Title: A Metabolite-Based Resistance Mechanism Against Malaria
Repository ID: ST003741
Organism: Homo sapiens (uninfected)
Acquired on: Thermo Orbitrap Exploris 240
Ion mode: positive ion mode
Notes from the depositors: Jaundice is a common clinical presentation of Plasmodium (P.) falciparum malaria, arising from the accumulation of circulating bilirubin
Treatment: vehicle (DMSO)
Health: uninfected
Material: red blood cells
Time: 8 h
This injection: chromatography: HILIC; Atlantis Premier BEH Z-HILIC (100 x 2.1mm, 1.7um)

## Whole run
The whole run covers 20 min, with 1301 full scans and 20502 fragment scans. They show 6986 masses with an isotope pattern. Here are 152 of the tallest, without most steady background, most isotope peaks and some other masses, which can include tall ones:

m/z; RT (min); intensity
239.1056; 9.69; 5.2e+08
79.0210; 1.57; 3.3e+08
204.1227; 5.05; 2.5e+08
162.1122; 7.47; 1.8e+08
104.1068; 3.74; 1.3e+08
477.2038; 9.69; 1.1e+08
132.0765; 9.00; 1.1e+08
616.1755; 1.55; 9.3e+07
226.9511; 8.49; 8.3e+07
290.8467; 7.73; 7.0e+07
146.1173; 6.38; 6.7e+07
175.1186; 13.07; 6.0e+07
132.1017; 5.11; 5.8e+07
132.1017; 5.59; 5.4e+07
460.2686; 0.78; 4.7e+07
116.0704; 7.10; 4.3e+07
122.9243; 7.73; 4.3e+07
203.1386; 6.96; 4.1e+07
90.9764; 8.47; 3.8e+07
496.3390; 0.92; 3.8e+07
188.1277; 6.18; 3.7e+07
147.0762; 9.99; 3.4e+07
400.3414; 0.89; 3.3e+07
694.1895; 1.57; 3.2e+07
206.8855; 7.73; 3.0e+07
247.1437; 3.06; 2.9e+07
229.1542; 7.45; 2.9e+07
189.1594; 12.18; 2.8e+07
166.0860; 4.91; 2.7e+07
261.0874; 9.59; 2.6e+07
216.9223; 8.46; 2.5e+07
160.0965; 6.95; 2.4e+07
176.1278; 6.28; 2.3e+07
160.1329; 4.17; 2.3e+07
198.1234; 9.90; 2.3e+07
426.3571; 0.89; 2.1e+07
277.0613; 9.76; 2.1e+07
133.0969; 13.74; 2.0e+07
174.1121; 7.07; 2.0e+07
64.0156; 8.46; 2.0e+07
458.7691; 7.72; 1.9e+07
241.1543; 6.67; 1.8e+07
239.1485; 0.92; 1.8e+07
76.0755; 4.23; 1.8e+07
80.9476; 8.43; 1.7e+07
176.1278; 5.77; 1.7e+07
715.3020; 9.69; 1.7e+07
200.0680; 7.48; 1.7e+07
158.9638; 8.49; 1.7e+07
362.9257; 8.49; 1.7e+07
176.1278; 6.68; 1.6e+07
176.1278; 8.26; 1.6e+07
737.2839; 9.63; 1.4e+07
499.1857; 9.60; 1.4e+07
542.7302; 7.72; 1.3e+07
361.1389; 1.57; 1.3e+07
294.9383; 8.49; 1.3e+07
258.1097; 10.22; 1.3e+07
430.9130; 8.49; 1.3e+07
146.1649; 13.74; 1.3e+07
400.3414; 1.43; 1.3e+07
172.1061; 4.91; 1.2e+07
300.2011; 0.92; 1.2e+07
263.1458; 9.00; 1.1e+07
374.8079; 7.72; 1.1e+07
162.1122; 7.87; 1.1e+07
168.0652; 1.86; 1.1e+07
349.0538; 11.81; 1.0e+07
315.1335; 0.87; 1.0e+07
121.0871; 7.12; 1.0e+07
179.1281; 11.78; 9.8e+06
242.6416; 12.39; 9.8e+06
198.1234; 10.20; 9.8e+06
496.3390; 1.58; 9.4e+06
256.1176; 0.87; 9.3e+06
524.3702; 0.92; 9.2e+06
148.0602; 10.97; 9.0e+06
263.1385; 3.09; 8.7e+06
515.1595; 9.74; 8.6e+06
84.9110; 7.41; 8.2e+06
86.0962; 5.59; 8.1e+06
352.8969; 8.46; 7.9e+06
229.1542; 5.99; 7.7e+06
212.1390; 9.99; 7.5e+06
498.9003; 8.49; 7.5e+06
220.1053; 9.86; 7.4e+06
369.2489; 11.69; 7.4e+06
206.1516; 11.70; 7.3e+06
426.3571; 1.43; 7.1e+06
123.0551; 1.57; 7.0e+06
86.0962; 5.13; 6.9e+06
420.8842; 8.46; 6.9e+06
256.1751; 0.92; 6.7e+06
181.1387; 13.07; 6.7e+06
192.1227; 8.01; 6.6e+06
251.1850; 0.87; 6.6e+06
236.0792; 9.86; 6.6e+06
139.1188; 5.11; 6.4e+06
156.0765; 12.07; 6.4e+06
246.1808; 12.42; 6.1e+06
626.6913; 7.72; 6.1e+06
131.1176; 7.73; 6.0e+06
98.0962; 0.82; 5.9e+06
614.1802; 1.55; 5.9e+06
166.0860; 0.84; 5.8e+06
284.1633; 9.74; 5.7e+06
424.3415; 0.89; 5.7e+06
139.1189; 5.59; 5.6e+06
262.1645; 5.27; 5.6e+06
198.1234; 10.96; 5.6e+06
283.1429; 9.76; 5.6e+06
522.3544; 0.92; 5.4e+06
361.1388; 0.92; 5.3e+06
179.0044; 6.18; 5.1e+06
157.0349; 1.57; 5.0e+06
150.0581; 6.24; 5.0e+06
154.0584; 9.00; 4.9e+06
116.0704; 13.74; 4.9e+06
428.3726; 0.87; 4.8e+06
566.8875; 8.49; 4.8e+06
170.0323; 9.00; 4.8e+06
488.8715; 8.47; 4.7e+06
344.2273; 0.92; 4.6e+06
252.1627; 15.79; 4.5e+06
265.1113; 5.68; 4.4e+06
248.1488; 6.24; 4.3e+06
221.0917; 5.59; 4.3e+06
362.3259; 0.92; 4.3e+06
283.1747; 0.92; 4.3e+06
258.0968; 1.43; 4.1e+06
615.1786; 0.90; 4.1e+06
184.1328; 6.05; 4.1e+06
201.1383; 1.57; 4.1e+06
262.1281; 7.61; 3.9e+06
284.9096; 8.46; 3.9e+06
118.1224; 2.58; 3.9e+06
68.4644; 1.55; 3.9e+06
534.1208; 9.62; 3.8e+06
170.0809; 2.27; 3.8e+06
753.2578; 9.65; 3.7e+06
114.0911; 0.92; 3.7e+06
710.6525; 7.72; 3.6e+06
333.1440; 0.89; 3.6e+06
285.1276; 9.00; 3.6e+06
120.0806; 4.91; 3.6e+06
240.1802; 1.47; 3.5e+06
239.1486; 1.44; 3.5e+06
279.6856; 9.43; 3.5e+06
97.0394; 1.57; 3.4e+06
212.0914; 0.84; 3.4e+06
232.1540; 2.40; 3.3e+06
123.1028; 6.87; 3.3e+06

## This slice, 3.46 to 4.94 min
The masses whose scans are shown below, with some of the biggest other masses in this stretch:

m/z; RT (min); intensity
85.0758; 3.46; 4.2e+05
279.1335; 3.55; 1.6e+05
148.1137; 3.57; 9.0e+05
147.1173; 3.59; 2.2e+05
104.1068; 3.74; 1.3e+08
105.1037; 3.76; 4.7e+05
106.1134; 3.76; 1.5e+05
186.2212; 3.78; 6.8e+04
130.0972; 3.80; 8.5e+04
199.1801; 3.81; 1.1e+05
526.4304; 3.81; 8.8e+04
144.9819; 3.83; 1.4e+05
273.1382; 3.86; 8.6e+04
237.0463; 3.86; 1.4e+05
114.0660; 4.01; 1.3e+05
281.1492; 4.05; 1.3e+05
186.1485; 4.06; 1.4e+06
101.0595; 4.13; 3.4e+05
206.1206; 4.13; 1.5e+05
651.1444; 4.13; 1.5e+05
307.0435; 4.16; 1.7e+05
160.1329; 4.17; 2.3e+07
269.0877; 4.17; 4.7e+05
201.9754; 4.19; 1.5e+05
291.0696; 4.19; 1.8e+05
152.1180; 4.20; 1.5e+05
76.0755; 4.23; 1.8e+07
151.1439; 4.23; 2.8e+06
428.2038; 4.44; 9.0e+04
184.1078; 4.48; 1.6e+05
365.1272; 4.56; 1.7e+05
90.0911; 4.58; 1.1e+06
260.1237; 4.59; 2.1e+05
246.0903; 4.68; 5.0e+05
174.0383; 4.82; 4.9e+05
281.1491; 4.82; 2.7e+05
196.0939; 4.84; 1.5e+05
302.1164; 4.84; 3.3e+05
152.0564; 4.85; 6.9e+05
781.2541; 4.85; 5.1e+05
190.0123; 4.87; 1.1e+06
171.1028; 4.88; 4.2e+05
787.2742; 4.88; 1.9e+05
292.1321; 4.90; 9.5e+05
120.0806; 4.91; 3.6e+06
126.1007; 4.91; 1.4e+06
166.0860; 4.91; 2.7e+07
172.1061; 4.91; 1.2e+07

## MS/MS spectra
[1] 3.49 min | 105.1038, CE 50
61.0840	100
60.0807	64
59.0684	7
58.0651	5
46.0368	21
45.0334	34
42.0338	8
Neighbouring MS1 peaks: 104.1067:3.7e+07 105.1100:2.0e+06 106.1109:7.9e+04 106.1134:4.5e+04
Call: No confident formula. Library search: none. The spectrum may be mixed.

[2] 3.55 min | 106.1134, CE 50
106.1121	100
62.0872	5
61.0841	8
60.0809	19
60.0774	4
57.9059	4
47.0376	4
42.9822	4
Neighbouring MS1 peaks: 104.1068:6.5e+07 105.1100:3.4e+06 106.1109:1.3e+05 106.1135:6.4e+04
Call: Composition C5H14NO+; not identified further. What was isolated is the M+2 isotope of that ion.

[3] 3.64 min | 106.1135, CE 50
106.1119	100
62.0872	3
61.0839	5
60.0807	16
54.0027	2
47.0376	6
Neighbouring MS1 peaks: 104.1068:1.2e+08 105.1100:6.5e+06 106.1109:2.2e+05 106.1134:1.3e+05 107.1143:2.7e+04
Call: Likely Choline, C[N+](C)(C)CCO (C5H14NO, [M]+). Estimated probability 0.88. Likely class: Organonitrogen compounds. What was isolated is the M+2 isotope of that ion.

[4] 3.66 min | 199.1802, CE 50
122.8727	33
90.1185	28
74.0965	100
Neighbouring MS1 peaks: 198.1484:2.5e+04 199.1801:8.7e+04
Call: Ion C11H23N2O+, likely [M+H]+ of C11H22N2O; structure open. Estimated probability 0.80.
Peaks: 74.0965: C4H12N+ loss of C7H11NO
Ranked candidates for C11H22N2O [M+H]+: 1-butyl-3-cyclohexylurea, CCCCNC(=O)NC1CCCCC1 15% | something else 85%

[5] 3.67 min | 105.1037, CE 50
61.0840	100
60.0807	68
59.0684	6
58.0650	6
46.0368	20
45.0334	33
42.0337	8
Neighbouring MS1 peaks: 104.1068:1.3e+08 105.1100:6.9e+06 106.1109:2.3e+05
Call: No confident formula. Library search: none. The spectrum may be mixed.

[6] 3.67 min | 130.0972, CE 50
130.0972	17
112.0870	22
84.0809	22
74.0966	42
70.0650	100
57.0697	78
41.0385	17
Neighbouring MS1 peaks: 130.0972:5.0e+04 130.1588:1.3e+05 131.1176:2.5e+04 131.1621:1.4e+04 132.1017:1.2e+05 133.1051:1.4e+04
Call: Ion C5H12N3O+, likely [M+H]+ of C5H11N3O; structure open. Estimated probability 0.77. The spectrum may be mixed.
Peaks: 41.0385: C3H5+ loss of C2H7N3O | 57.0697: C4H9+ loss of CH3N3O | 70.0650: C4H8N+ loss of CH4N2O | 74.0966: C4H12N+ loss of CN2O | 112.0870: C5H10N3+ loss of H2O | 130.0972: precursor

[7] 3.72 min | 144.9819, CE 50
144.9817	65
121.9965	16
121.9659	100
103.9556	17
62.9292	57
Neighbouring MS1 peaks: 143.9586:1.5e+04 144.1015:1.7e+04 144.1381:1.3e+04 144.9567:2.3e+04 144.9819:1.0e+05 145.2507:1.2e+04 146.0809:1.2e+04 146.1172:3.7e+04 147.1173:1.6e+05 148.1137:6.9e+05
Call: Likely inorganic or metal-containing ion. Estimated probability 0.65.

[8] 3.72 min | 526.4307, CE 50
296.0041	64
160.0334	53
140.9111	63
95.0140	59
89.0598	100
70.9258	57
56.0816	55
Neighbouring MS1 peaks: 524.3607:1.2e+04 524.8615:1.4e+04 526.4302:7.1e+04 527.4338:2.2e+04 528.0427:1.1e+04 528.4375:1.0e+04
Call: Ion formula probably C27H60NO8+. A better scan would help confirm this. Some main peaks are unassigned, so the spectrum may be mixed.

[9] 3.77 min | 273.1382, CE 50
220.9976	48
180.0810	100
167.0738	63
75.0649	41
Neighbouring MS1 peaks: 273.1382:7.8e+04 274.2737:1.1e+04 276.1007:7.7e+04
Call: Composition C19H17N2+; not identified further. A better scan would help confirm this. Estimated probability 0.94.
Peaks: 167.0738: C12H9N+• | 180.0810: C13H10N+ loss of C6H7N
Ranked candidates for C19H16N2 [M+H]+: N,N'-diphenylbenzenecarboximidamide, c1ccc(N=C(Nc2ccccc2)c2ccccc2)cc1 7% | N-(benzhydrylideneamino)aniline, c1ccc(NN=C(c2ccccc2)c2ccccc2)cc1 3% | something else 90%

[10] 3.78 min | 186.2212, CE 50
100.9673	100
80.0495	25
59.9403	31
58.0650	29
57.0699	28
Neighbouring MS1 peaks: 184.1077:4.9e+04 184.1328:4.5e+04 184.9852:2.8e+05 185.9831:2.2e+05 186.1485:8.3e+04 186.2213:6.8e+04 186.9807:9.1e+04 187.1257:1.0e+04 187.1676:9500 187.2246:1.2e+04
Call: Ion formula probably C12H28N+. The spectrum may be mixed.

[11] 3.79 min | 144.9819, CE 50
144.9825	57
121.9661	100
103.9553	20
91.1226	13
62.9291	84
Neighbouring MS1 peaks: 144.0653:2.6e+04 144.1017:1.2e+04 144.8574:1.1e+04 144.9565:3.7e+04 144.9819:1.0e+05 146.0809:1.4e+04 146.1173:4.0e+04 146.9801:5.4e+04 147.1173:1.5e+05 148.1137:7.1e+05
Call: Likely inorganic or metal-containing ion. Estimated probability 0.65.

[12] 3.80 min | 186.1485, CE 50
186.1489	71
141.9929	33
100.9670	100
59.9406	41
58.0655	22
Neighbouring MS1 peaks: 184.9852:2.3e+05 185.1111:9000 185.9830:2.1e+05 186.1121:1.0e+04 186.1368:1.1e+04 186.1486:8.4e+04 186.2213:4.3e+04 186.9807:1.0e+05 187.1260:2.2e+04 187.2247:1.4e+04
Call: Ion formula probably C10H20NO2+. A better scan would help confirm this. Some main peaks are unassigned, so the spectrum may be mixed. The spectrum may be mixed.

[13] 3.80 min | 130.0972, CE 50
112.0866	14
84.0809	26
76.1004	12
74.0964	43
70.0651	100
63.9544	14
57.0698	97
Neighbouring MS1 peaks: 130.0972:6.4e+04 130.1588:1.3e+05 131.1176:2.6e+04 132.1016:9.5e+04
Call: Ion C5H12N3O+, likely [M+H]+ of C5H11N3O; structure open. Estimated probability 0.77. The spectrum may be mixed.
Peaks: 57.0698: C4H9+ loss of CH3N3O | 70.0651: C4H8N+ loss of CH4N2O | 74.0964: C4H12N+ loss of CN2O | 112.0866: C5H10N3+ loss of H2O

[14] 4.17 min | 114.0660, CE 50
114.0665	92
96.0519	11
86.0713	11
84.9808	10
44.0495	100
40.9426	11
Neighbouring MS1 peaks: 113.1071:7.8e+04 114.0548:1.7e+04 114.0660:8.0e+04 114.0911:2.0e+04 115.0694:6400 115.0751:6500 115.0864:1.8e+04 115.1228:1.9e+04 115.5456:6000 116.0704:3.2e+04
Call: Ion C4H8N3O+, likely [M+H]+ of C4H7N3O; structure open. Estimated probability 0.93.
Peaks: 44.0495: C2H6N+ loss of C2H2N2O | 86.0713: C3H8N3+ loss of CO | 114.0665: precursor

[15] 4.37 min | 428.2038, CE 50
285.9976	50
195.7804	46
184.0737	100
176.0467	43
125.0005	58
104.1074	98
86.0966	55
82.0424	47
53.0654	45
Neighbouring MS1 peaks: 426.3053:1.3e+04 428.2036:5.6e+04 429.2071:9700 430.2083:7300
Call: Likely the lipid LPC 9:1;O2 (C17H34NO9P, [M+H]+). Estimated probability 0.76.
Peaks: 86.0966: C5H12N+ | 104.1074: C5H14NO+ | 125.0005: C2H6O4P+ | 176.0467: C6H11NO3P+ | 184.0737: C5H15NO4P+

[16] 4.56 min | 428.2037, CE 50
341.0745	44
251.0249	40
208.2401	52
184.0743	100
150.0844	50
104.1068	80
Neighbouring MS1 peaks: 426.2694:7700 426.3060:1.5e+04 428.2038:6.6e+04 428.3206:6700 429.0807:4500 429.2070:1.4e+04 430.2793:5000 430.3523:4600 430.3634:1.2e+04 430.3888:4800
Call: Composition C17H35NO9P+; not identified further. A better scan would help confirm this.

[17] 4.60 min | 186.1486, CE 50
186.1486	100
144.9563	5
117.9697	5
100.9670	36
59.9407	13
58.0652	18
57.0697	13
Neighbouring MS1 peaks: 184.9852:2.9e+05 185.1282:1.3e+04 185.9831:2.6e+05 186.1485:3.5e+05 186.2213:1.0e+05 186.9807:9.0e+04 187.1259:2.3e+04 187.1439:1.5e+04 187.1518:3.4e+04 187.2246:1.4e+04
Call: Ion formula probably C10H20NO2+. The spectrum may be mixed.

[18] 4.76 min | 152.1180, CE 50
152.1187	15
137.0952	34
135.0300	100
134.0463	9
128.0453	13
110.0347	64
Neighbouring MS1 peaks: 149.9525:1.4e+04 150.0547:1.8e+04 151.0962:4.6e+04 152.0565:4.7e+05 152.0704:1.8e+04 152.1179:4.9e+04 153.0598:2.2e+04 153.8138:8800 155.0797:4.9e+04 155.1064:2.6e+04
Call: Composition C8H14N3+; not identified further. A better scan would help confirm this. The spectrum may be mixed.

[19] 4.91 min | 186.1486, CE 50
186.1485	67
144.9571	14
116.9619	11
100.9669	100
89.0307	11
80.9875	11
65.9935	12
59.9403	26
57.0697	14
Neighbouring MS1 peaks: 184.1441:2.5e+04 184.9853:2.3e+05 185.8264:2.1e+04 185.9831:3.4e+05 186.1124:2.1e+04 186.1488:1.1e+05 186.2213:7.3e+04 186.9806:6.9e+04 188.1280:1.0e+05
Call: Ion formula probably C10H20NO2+. Some main peaks are unassigned, so the spectrum may be mixed. The spectrum may be mixed.

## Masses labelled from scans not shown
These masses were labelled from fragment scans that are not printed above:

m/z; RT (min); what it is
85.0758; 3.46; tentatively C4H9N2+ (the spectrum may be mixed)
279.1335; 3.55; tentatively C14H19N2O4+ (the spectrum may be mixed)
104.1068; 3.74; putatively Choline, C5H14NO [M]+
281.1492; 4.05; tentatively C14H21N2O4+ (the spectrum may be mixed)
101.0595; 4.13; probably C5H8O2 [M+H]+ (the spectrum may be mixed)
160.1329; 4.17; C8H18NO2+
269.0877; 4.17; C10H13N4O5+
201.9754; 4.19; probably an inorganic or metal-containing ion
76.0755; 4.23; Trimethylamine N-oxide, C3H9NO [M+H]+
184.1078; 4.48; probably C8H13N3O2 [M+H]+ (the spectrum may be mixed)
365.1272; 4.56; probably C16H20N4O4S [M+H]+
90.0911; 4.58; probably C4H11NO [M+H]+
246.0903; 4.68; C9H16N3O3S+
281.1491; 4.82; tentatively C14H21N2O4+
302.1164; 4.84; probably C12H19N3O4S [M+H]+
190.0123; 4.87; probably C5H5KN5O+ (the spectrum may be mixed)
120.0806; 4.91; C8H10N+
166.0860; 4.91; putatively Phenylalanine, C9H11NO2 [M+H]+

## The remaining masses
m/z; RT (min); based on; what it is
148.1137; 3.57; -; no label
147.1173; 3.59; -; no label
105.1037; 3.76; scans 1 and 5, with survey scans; probably an isotope peak of 104.1068
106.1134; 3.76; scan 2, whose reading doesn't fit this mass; no label
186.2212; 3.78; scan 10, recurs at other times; tentatively C12H28N+ (the spectrum may be mixed) (perhaps background, or a peak's tail)
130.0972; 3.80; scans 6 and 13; probably C5H11N3O [M+H]+ (the spectrum may be mixed)
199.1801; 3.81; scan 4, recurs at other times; probably C11H22N2O [M+H]+ (perhaps background, or a peak's tail)
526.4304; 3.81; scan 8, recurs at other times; tentatively C27H60NO8+ (the spectrum may be mixed) (perhaps background, or a peak's tail)
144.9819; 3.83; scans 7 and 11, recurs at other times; probably an inorganic or metal-containing ion (perhaps background, or a peak's tail)
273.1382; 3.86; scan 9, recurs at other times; probably C19H17N2+ (perhaps background, or a peak's tail)
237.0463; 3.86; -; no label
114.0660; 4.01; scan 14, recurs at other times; probably C4H7N3O [M+H]+ (perhaps background, or a peak's tail)
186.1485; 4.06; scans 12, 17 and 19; tentatively C10H20NO2+ (the spectrum may be mixed)
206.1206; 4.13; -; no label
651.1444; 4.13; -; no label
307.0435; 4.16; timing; probably [M+K]+ of the molecule that gives 269.0877 (C10H12N4O5)
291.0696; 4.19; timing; probably [M+Na]+ of the molecule that gives 269.0877 (C10H12N4O5)
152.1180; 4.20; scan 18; probably C8H14N3+ (the spectrum may be mixed)
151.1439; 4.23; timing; probably [2M+H]+ of the molecule that gives 76.0755 (Trimethylamine N-oxide)
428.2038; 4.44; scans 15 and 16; likely LPC 9:1;O2, C17H34NO9P [M+H]+
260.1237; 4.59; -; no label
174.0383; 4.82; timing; probably [M+Na]+ of the molecule that gives 190.0123 (C5H5N5O)
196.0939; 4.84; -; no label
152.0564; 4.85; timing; probably [M+H]+ of the molecule that gives 190.0123 (C5H5N5O)
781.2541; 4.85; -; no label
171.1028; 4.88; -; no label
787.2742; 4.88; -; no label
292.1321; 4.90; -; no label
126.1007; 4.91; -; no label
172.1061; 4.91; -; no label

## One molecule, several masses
- At 4.17 min, 3 masses probably come from one molecule, C10H12N4O5: 269.0877 [M+H]+, 291.0696 [M+Na]+ and 307.0435 [M+K]+.
- At 4.23 min, 2 masses probably come from one molecule, Trimethylamine N-oxide (C3H9NO): 76.0755 [M+H]+ and 151.1439 [2M+H]+.
- At 4.87 min, 3 masses probably come from one molecule, C5H5N5O: 190.0123 [M+K]+, 152.0564 [M+H]+ and 174.0383 [M+Na]+.